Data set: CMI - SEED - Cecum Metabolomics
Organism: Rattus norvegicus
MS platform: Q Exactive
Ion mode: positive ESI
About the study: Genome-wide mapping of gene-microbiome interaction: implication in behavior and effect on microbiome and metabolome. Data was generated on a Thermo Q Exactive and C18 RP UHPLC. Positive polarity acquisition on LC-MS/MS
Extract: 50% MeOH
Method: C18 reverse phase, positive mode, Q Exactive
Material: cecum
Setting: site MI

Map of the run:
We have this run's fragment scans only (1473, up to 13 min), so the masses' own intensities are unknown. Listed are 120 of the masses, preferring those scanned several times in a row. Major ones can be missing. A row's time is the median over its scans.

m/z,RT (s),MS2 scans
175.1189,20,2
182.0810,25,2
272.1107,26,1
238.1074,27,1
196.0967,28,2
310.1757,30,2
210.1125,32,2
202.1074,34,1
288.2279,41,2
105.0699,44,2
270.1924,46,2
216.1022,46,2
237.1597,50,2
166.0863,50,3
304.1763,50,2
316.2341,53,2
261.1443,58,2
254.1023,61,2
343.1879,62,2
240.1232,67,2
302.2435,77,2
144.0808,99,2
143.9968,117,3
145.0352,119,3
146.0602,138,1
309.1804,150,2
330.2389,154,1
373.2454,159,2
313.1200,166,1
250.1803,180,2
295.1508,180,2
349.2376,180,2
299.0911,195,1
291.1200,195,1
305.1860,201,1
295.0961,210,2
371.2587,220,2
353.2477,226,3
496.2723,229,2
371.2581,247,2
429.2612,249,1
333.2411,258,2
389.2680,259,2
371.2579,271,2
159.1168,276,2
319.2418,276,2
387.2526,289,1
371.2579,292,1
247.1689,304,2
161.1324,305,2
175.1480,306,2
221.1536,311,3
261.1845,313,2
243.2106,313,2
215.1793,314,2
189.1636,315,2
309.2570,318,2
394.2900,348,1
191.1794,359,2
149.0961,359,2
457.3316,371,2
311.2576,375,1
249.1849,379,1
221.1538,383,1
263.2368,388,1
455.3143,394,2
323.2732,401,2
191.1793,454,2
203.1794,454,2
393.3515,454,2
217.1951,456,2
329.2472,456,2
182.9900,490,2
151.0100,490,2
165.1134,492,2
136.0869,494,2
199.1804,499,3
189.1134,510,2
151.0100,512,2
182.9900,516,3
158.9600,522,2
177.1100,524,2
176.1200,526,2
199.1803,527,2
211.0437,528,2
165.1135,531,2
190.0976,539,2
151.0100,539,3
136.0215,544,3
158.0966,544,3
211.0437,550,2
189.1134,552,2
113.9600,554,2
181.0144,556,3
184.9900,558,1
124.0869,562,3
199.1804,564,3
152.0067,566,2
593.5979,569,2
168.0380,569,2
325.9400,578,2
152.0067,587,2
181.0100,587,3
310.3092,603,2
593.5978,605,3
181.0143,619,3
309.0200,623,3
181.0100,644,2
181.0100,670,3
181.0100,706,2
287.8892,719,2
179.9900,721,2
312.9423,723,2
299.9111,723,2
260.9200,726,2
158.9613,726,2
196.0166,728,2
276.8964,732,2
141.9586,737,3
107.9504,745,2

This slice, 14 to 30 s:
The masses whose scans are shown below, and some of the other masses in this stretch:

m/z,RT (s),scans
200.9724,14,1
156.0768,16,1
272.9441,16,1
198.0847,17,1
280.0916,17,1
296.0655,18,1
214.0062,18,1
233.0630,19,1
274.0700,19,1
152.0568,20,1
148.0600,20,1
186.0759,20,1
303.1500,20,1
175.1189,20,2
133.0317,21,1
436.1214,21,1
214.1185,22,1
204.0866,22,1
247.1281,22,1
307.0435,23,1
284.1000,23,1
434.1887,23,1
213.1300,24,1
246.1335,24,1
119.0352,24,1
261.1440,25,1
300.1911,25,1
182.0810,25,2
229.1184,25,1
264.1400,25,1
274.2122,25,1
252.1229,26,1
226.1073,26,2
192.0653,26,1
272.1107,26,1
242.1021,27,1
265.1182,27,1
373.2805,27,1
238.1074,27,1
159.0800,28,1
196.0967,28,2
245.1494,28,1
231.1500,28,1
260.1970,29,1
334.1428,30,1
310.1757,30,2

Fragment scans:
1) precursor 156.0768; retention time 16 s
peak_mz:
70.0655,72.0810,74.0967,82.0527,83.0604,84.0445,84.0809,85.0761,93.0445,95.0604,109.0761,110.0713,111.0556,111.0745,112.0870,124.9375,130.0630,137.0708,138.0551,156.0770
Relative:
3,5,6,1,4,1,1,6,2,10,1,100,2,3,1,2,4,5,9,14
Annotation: Tentative: histidine (C6H9N3O2, [M+H]+), NC(Cc1cnc[nH]1)C(=O)O, or a close isomer. Belongs to Organic acids and derivatives > Carboxylic acids and derivatives.
Fragment ions:
  m/z 83.0604 C4H7N2+
  m/z 93.0445 C5H5N2+
  m/z 95.0604 C5H7N2+
  m/z 110.0713 C5H8N3+
  m/z 156.0770 precursor

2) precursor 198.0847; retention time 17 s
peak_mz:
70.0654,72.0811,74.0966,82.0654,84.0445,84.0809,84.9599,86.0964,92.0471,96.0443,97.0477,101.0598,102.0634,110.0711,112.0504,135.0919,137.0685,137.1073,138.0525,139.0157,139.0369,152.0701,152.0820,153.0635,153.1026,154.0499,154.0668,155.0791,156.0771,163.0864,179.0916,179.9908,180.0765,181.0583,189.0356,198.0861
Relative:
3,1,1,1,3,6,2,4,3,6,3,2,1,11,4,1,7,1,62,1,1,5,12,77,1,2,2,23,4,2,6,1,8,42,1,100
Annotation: C6H13N3O3, [M+Na]+: Citrulline or an isomer (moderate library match). NC(=O)NCCCC(N)C(=O)O.
Fragment ions:
  m/z 92.0471 C4H7NNa+
  m/z 137.0685 C5H10N2NaO+
  m/z 138.0525 C5H9NNaO2+
  m/z 153.0635 C5H10N2NaO2+
  m/z 155.0791 C5H12N2NaO2+
  m/z 181.0583 C6H10N2NaO3+
  m/z 198.0861 precursor

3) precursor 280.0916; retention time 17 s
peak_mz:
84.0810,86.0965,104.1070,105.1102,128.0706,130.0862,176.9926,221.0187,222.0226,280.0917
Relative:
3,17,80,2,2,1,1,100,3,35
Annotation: [M+Na]+ of C8H20NO6P: Glycero-3-phosphocholine, C[N+](C)(C)CCOP(=O)([O-])OCC(O)CO. (p = 0.98). Class: Glycerophospholipids.
Chance of each structure for C8H20NO6P [M+Na]+:
  Glycero-3-phosphocholine, C[N+](C)(C)CCOP(=O)([O-])OCC(O)CO, p=0.98
  other, p=0.02
Fragment ions:
  m/z 86.0965 C5H12N+
  m/z 104.1070 C5H14NO+ choline
  m/z 221.0187 C5H11NaO6P+ (*CCOP(=O)([O-])OCC(O)CO)
  m/z 280.0917 precursor

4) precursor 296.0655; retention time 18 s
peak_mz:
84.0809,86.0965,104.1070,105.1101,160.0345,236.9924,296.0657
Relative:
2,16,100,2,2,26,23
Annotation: Appears at about the same time as scan 3, and together they fit one molecule, C8H20NO6P, as [M+Na]+ there and [M+K]+ here. [M+K]+ of C8H20NO6P: Glycero-3-phosphocholine, C[N+](C)(C)CCOP(=O)([O-])OCC(O)CO. (p = 0.95).
Chance of each structure for C8H20NO6P [M+K]+:
  Glycero-3-phosphocholine, C[N+](C)(C)CCOP(=O)([O-])OCC(O)CO, p=0.95
  other, p=0.05
Fragment ions:
  m/z 86.0965 C5H12N+
  m/z 104.1070 C5H14NO+ choline
  m/z 236.9924 C5H11KO6P+ (*CCOP(=O)([O-])OCC(O)CO)
  m/z 296.0657 precursor

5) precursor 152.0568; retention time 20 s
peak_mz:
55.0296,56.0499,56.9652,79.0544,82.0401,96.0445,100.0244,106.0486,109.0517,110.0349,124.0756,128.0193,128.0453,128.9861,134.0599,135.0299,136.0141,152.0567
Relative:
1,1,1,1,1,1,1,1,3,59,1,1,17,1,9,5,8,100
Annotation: Composition C5H6N5O+; not identified further. (p = 1.00). Class: Imidazopyrimidines.
Fragment ions:
  m/z 109.0517 C4H5N4+
  m/z 110.0349 C4H4N3O+
  m/z 135.0299 C5H3N4O+
  m/z 152.0567 precursor

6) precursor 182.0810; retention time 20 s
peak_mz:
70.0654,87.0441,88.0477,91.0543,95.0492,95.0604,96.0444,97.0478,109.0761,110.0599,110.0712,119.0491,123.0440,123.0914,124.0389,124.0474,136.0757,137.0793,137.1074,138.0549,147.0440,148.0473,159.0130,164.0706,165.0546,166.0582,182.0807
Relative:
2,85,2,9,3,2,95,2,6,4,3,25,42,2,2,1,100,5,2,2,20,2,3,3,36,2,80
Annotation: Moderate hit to Tyrosine, NC(Cc1ccc(O)cc1)C(=O)O; C9H11NO3 as [M+H]+. The formula is firmer than the structure. Compound class: Organic acids and derivatives > Carboxylic acids and derivatives.
Fragment ions:
  m/z 91.0543 C7H7+
  m/z 95.0492 C6H7O+
  m/z 119.0491 C8H7O+
  m/z 123.0440 C7H7O2+
  m/z 136.0757 C8H10NO+
  m/z 147.0440 C9H7O2+
  m/z 165.0546 C9H9O3+
  m/z 182.0807 precursor

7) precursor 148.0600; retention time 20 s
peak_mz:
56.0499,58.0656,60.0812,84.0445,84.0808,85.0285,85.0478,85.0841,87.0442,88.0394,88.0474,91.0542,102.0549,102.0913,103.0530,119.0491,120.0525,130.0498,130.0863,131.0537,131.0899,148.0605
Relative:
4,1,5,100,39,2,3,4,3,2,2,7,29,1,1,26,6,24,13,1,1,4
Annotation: [M+H]+ of C5H9NO4. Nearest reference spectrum glutamic acid, C(=O)(O)CCC(N)C(=O)O; the fit is partial, so an isomer is as likely. Class: Organic acids and derivatives / Carboxylic acids and derivatives.
Fragment ions:
  m/z 56.0499 C3H6N+
  m/z 84.0445 C4H6NO+
  m/z 85.0285 C4H5O2+
  m/z 102.0549 C4H8NO2+
  m/z 130.0498 C5H8NO3+
  m/z 148.0605 precursor

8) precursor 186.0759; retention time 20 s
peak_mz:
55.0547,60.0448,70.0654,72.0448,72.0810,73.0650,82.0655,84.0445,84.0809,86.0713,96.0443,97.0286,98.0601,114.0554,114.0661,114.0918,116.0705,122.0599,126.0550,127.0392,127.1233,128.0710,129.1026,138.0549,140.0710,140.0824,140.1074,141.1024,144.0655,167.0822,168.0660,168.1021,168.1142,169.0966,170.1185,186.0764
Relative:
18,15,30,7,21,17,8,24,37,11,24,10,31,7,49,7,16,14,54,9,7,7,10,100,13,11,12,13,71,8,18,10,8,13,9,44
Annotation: Composition C8H12NO4+; not identified further. (p = 1.00).
Chance of each structure:
  N-acetylglucosamine, CC(=O)NC1C(O)OC(CO)C(O)C1O as [M+H-2H2O]+, p=0.28
  CC(=O)NC1=CC(O)C(CO)OC1O as [M+H-H2O]+, p=0.07
  CC(=O)NC1C2OCC(O2)C(O)C1O as [M+H-H2O]+, p=0.06
  N-Acetyl-D-Mannosamine, CC(=O)NC(C=O)C(O)C(O)C(O)CO as [M+H-2H2O]+, p=0.05
  CC(=O)NC1C(O)OC2COC1C2O as [M+H-H2O]+, p=0.03
  other, p=0.51
Fragment ions:
  m/z 55.0547 C4H7+
  m/z 60.0448 C2H6NO+
  m/z 70.0654 C4H8N+
  m/z 72.0448 C3H6NO+
  m/z 72.0810 C4H10N+
  m/z 73.0650 C4H9O+
  m/z 82.0655 C5H8N+
  m/z 84.0445 C4H6NO+
  m/z 84.0809 C5H10N+
  m/z 96.0443 C5H6NO+
  m/z 97.0286 C5H5O2+
  m/z 98.0601 C5H8NO+
  m/z 114.0554 C5H8NO2+
  m/z 114.0918 C6H12NO+
  m/z 122.0599 C7H8NO+
  m/z 126.0550 C6H8NO2+
  m/z 127.0392 C6H7O3+
  m/z 128.0710 C6H10NO2+
  m/z 138.0549 C7H8NO2+
  m/z 140.0710 C7H10NO2+
  m/z 144.0655 C6H10NO3+
  m/z 168.0660 C8H10NO3+
  m/z 186.0764 precursor

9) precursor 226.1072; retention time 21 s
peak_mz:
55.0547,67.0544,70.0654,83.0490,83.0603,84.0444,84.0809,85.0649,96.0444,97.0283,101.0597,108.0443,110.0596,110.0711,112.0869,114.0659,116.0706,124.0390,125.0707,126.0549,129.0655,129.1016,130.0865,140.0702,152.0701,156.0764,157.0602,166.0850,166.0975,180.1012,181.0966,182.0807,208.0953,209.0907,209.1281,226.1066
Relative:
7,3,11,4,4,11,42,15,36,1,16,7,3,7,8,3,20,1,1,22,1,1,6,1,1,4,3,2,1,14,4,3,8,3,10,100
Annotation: Likely formula C11H15NO4 ([M+H]+, ion C11H16NO4+). (p = 0.82).
Fragment ions:
  m/z 55.0547 C4H7+
  m/z 67.0544 C5H7+
  m/z 70.0654 C4H8N+
  m/z 83.0490 C5H7O+
  m/z 84.0444 C4H6NO+
  m/z 84.0809 C5H10N+
  m/z 85.0649 C5H9O+
  m/z 96.0444 C5H6NO+
  m/z 101.0597 C5H9O2+
  m/z 108.0443 C6H6NO+
  m/z 110.0596 C6H8NO+
  m/z 116.0706 C5H10NO2+
  m/z 126.0549 C6H8NO2+
  m/z 130.0865 C6H12NO2+
  m/z 180.1012 C10H14NO2+
  m/z 182.0807 C9H12NO3+
  m/z 226.1066 precursor

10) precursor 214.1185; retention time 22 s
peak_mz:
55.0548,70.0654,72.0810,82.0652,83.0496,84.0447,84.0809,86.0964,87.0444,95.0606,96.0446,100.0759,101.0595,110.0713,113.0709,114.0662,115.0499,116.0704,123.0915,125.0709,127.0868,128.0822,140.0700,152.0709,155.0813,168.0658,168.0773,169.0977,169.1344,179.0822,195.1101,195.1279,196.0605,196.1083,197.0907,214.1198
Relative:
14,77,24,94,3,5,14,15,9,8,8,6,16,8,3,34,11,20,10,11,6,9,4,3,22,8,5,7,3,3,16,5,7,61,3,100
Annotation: Composition C9H16N3O3+; not identified further. (p = 0.99).
Fragment ions:
  m/z 55.0548 C4H7+
  m/z 70.0654 C4H8N+
  m/z 72.0810 C4H10N+
  m/z 82.0652 C5H8N+
  m/z 84.0447 C4H6NO+
  m/z 84.0809 C5H10N+
  m/z 86.0964 C5H12N+
  m/z 87.0444 C4H7O2+
  m/z 95.0606 C5H7N2+
  m/z 96.0446 C5H6NO+
  m/z 100.0759 C5H10NO+
  m/z 101.0595 C5H9O2+
  m/z 110.0713 C5H8N3+
  m/z 114.0662 C4H8N3O+
  m/z 115.0499 C4H7N2O2+
  m/z 116.0704 C5H10NO2+
  m/z 123.0915 C7H11N2+
  m/z 125.0709 C6H9N2O+
  m/z 127.0868 C6H11N2O+
  m/z 128.0822 C5H10N3O+
  m/z 140.0700 C7H10NO2+
  m/z 155.0813 C7H11N2O2+
  m/z 168.0658 C8H10NO3+
  m/z 168.0773 C7H10N3O2+
  m/z 169.0977 C8H13N2O2+
  m/z 196.1083 C9H14N3O2+
  m/z 214.1198 precursor

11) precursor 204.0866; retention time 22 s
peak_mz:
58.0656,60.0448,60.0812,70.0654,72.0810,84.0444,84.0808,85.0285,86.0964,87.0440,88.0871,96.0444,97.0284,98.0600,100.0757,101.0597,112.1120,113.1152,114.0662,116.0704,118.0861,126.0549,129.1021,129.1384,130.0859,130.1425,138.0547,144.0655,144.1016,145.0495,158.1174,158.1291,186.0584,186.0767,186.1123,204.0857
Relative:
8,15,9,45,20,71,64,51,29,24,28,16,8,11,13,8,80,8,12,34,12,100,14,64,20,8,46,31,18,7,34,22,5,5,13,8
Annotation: Best ion formula, uncertain: C8H14NO5+. (p = 0.62).
Fragment ions:
  m/z 58.0656 C3H8N+
  m/z 60.0448 C2H6NO+
  m/z 60.0812 C3H10N+
  m/z 70.0654 C4H8N+
  m/z 72.0810 C4H10N+
  m/z 84.0444 C4H6NO+
  m/z 84.0808 C5H10N+
  m/z 85.0285 C4H5O2+
  m/z 86.0964 C5H12N+
  m/z 87.0440 C4H7O2+
  m/z 96.0444 C5H6NO+
  m/z 97.0284 C5H5O2+
  m/z 98.0600 C5H8NO+
  m/z 100.0757 C5H10NO+
  m/z 101.0597 C5H9O2+
  m/z 116.0704 C5H10NO2+
  m/z 118.0861 C5H12NO2+
  m/z 126.0549 C6H8NO2+
  m/z 130.0859 C6H12NO2+
  m/z 138.0547 C7H8NO2+
  m/z 144.0655 C6H10NO3+
  m/z 145.0495 C6H9O4+
  m/z 186.0767 C8H12NO4+
  m/z 204.0857 precursor

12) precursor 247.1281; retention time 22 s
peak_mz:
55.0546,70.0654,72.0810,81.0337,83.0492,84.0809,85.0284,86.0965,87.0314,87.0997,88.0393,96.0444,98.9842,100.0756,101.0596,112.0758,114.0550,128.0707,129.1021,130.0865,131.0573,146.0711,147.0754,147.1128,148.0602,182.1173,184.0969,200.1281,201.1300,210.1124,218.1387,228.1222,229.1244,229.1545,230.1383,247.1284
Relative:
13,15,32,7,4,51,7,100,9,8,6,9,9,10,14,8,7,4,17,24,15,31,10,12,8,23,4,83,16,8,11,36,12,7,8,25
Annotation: [M+H]+ of C10H18N2O5; a weak lead is aspartylleucine, CC(C)CC(NC(=O)C(N)CC(=O)O)C(=O)O or something close to it. (p = 0.55). Class: Carboxylic acids and derivatives.
Fragment ions:
  m/z 55.0546 C4H7+
  m/z 70.0654 C4H8N+
  m/z 72.0810 C4H10N+
  m/z 81.0337 C5H5O+
  m/z 83.0492 C5H7O+
  m/z 84.0809 C5H10N+
  m/z 85.0284 C4H5O2+
  m/z 86.0965 C5H12N+
  m/z 88.0393 C3H6NO2+
  m/z 96.0444 C5H6NO+
  m/z 100.0756 C5H10NO+
  m/z 101.0596 C5H9O2+
  m/z 112.0758 C6H10NO+
  m/z 114.0550 C5H8NO2+
  m/z 128.0707 C6H10NO2+
  m/z 129.1021 C6H13N2O+
  m/z 130.0865 C6H12NO2+
  m/z 147.1128 C6H15N2O2+
  m/z 148.0602 C5H10NO4+
  m/z 184.0969 C9H14NO3+
  m/z 247.1284 precursor

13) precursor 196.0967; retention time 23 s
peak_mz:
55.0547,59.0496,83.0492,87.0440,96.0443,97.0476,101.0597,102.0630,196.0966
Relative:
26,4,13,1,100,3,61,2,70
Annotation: Composition C10H14NO3+; not identified further. (p = 0.99).
Chance of each structure for C10H13NO3 [M+H]+:
  5-(4-oxo-1-pyridinyl)pentanoic acid, O=C(O)CCCCn1ccc(=O)cc1, p=0.14
  O=C([O-])CCCC[n+]1cccc(O)c1 (in silico), p=0.03
  other, p=0.83
Fragment ions:
  m/z 55.0547 C4H7+
  m/z 59.0496 C3H7O+
  m/z 83.0492 C5H7O+
  m/z 96.0443 C5H6NO+
  m/z 101.0597 C5H9O2+
  m/z 196.0966 precursor

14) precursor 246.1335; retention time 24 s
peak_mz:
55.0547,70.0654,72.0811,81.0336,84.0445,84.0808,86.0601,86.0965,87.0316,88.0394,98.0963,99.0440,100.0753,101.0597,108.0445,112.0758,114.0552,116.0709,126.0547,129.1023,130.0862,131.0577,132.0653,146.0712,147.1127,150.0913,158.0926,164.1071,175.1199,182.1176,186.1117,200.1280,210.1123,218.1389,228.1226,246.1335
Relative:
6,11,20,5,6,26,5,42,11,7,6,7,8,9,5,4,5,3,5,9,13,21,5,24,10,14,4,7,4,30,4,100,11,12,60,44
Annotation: Composition C11H20NO5+; not identified further. (p = 1.00). Class: Carboxylic acids and derivatives.
Fragment ions:
  m/z 55.0547 C4H7+
  m/z 70.0654 C4H8N+
  m/z 72.0811 C4H10N+
  m/z 81.0336 C5H5O+
  m/z 84.0445 C4H6NO+
  m/z 84.0808 C5H10N+
  m/z 86.0601 C4H8NO+
  m/z 86.0965 C5H12N+
  m/z 88.0394 C3H6NO2+
  m/z 98.0963 C6H12N+
  m/z 99.0440 C5H7O2+
  m/z 100.0753 C5H10NO+
  m/z 101.0597 C5H9O2+
  m/z 108.0445 C6H6NO+
  m/z 112.0758 C6H10NO+
  m/z 114.0552 C5H8NO2+
  m/z 126.0547 C6H8NO2+
  m/z 130.0862 C6H12NO2+
  m/z 132.0653 C5H10NO3+
  m/z 150.0913 C9H12NO+
  m/z 164.1071 C10H14NO+
  m/z 182.1176 C10H16NO2+
  m/z 186.1117 C9H16NO3+
  m/z 200.1280 C10H18NO3+
  m/z 210.1123 C11H16NO3+
  m/z 218.1389 C10H20NO4+
  m/z 228.1226 C11H18NO4+
  m/z 246.1335 precursor

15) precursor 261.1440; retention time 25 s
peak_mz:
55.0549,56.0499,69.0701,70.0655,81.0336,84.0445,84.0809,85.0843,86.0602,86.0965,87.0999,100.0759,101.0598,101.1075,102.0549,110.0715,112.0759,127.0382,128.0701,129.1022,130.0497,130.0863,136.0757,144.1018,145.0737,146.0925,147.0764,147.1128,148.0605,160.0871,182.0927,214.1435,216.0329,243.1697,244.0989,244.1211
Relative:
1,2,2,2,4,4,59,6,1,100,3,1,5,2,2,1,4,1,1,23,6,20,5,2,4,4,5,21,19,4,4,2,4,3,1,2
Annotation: Formula C11H20N2O5, ion [M+H]+. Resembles Leu-Glu (CC(C)CC(N)C(=O)NC(CCC(=O)O)C(=O)O) but not peak for peak; possibly an isomer. Class: Carboxylic acids and derivatives.
Fragment ions:
  m/z 69.0701 C5H9+
  m/z 70.0655 C4H8N+
  m/z 84.0445 C4H6NO+
  m/z 84.0809 C5H10N+
  m/z 86.0965 C5H12N+
  m/z 100.0759 C5H10NO+
  m/z 102.0549 C4H8NO2+
  m/z 129.1022 C6H13N2O+
  m/z 130.0497 C5H8NO3+
  m/z 130.0863 C6H12NO2+
  m/z 136.0757 C8H10NO+
  m/z 147.0764 C5H11N2O3+
  m/z 147.1128 C6H15N2O2+
  m/z 148.0605 C5H10NO4+

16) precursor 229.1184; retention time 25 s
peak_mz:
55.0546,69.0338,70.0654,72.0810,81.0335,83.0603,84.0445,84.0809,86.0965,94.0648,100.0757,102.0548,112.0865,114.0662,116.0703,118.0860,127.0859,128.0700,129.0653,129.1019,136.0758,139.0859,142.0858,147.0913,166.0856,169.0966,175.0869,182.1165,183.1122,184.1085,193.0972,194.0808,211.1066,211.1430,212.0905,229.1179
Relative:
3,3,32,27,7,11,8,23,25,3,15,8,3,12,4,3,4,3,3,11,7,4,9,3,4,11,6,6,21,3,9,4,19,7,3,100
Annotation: Elutes with scan 12, and the two masses fit one molecule, C10H18N2O5, as [M+H]+ there and [M+H-H2O]+ here. That would make the ion C10H17N2O4+.
Fragment ions:
  m/z 55.0546 C4H7+
  m/z 69.0338 C4H5O+
  m/z 70.0654 C4H8N+
  m/z 72.0810 C4H10N+
  m/z 81.0335 C5H5O+
  m/z 83.0603 C4H7N2+
  m/z 84.0445 C4H6NO+
  m/z 84.0809 C5H10N+
  m/z 86.0965 C5H12N+
  m/z 94.0648 C6H8N+
  m/z 100.0757 C5H10NO+
  m/z 102.0548 C4H8NO2+
  m/z 118.0860 C5H12NO2+
  m/z 127.0859 C6H11N2O+
  m/z 128.0700 C6H10NO2+
  m/z 129.0653 C5H9N2O2+
  m/z 129.1019 C6H13N2O+
  m/z 136.0758 C8H10NO+
  m/z 139.0859 C7H11N2O+
  m/z 142.0858 C7H12NO2+
  m/z 147.0913 C9H11N2+
  m/z 166.0856 C9H12NO2+
  m/z 169.0966 C8H13N2O2+
  m/z 175.0869 C10H11N2O+
  m/z 183.1122 C9H15N2O2+
  m/z 193.0972 C10H13N2O2+
  m/z 194.0808 C10H12NO3+
  m/z 229.1179 precursor

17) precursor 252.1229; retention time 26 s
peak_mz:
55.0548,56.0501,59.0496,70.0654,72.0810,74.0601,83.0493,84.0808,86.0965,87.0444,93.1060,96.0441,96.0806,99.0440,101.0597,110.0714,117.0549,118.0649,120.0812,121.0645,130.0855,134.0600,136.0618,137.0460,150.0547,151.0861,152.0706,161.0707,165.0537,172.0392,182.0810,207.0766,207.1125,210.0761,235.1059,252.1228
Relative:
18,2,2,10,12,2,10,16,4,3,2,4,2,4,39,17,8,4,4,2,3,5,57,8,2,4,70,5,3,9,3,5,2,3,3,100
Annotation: Composition C13H18NO4+; not identified further. (p = 0.99).
Fragment ions:
  m/z 55.0548 C4H7+
  m/z 70.0654 C4H8N+
  m/z 72.0810 C4H10N+
  m/z 83.0493 C5H7O+
  m/z 84.0808 C5H10N+
  m/z 86.0965 C5H12N+
  m/z 96.0441 C5H6NO+
  m/z 99.0440 C5H7O2+
  m/z 101.0597 C5H9O2+
  m/z 117.0549 C5H9O3+
  m/z 118.0649 C8H8N+
  m/z 120.0812 C8H10N+
  m/z 134.0600 C8H8NO+
  m/z 152.0706 C8H10NO2+
  m/z 165.0537 C9H9O3+
  m/z 172.0392 C10H6NO2+
  m/z 182.0810 C9H12NO3+
  m/z 252.1228 precursor

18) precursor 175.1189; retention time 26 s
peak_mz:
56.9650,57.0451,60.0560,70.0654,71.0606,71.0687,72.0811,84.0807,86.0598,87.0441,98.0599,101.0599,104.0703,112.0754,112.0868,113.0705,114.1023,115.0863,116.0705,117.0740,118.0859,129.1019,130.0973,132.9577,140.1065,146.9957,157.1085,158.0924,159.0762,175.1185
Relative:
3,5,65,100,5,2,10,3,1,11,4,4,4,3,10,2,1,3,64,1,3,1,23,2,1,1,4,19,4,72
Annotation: [M+H]+, C6H14N4O2, N=C(N)NCCCC(N)C(=O)O, Arginine [level 2].
Fragment ions:
  m/z 70.0654 C4H8N+
  m/z 72.0811 C4H10N+
  m/z 112.0868 C5H10N3+
  m/z 113.0705 C5H9N2O+
  m/z 114.1023 C5H12N3+
  m/z 115.0863 C5H11N2O+
  m/z 116.0705 C5H10NO2+ (*CCCC(N)C(=O)O)
  m/z 130.0973 C5H12N3O+
  m/z 157.1085 C6H13N4O+
  m/z 158.0924 C6H12N3O2+
  m/z 175.1185 precursor

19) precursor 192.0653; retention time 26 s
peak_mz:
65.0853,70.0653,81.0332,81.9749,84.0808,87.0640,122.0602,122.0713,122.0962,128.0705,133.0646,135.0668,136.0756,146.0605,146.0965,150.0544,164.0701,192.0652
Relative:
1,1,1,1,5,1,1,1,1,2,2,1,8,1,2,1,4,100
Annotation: Composition C10H10NO3+; not identified further. (p = 1.00).
Fragment ions:
  m/z 81.0332 C5H5O+
  m/z 122.0602 C7H8NO+
  m/z 133.0646 C9H9O+
  m/z 136.0756 C8H10NO+
  m/z 146.0605 C9H8NO+
  m/z 150.0544 C8H8NO2+
  m/z 164.0701 C9H10NO2+
  m/z 192.0652 precursor

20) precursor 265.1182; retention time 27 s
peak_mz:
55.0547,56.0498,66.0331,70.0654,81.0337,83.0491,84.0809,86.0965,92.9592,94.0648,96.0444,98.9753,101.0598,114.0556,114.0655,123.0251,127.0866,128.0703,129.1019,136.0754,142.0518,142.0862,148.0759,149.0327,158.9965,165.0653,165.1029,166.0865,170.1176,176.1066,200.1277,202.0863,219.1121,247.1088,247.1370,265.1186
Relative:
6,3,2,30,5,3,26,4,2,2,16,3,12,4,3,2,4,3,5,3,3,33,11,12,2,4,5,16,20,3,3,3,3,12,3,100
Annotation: Composition C13H17N2O4+; not identified further. (p = 0.99).
Fragment ions:
  m/z 55.0547 C4H7+
  m/z 56.0498 C3H6N+
  m/z 66.0331 C4H4N+
  m/z 70.0654 C4H8N+
  m/z 81.0337 C5H5O+
  m/z 83.0491 C5H7O+
  m/z 84.0809 C5H10N+
  m/z 86.0965 C5H12N+
  m/z 94.0648 C6H8N+
  m/z 96.0444 C5H6NO+
  m/z 101.0598 C5H9O2+
  m/z 114.0556 C5H8NO2+
  m/z 127.0866 C6H11N2O+
  m/z 128.0703 C6H10NO2+
  m/z 129.1019 C6H13N2O+
  m/z 136.0754 C8H10NO+
  m/z 142.0862 C7H12NO2+
  m/z 148.0759 C9H10NO+
  m/z 165.0653 C8H9N2O2+
  m/z 165.1029 C9H13N2O+
  m/z 166.0865 C9H12NO2+
  m/z 176.1066 C11H14NO+
  m/z 202.0863 C12H12NO2+
  m/z 219.1121 C12H15N2O2+
  m/z 265.1186 precursor

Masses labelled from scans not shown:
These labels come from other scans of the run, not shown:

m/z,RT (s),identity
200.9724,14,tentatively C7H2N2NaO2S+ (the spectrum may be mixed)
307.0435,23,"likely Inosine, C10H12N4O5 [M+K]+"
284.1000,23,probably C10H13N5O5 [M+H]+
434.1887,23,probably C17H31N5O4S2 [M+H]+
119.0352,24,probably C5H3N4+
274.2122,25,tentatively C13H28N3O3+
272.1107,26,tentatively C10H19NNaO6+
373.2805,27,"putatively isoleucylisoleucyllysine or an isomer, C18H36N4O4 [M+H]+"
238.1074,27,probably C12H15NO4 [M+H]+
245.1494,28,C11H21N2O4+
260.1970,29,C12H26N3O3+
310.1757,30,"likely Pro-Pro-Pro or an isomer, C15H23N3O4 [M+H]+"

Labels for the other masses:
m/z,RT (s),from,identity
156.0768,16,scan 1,"tentatively histidine or an isomer, C6H9N3O2 [M+H]+"
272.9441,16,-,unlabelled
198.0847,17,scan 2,"tentatively Citrulline or an isomer, C6H13N3O3 [M+Na]+"
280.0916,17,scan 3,"Glycero-3-phosphocholine, C8H20NO6P [M+Na]+"
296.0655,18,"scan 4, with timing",probably [M+K]+ of the molecule that gives 280.0916 (Glycero-3-phosphocholine)
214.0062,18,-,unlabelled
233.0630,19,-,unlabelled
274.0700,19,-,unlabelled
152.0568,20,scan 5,C5H6N5O+
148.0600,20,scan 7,"tentatively glutamic acid or an isomer, C5H9NO4 [M+H]+"
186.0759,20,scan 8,C8H12NO4+
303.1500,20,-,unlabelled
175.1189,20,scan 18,"putatively Arginine, C6H14N4O2 [M+H]+"
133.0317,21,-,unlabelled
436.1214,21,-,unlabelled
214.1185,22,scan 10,C9H16N3O3+
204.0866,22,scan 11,tentatively C8H14NO5+
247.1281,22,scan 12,"tentatively aspartylleucine or an isomer, C10H18N2O5 [M+H]+"
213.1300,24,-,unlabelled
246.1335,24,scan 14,C11H20NO5+
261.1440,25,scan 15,"tentatively Leu-Glu or an isomer, C11H20N2O5 [M+H]+"
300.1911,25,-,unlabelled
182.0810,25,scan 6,"tentatively Tyrosine or an isomer, C9H11NO3 [M+H]+"
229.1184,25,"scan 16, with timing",probably [M+H-H2O]+ of the molecule that gives 247.1281 (tentatively aspartylleucine or an isomer)
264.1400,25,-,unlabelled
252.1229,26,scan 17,C13H18NO4+
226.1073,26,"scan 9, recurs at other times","probably C11H15NO4 [M+H]+ (perhaps background, or a peak's tail)"
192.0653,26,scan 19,C10H10NO3+
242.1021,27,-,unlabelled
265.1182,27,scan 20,C13H17N2O4+
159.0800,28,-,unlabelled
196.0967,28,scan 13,C10H14NO3+
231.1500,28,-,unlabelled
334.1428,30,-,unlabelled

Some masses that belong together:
- At 17 s, 2 masses probably come from one molecule, Glycero-3-phosphocholine (C8H20NO6P): 280.0916 [M+Na]+ and 296.0655 [M+K]+.
- At 22 s, 2 masses probably come from one molecule, tentatively aspartylleucine or an isomer (C10H18N2O5): 247.1281 [M+H]+ and 229.1184 [M+H-H2O]+.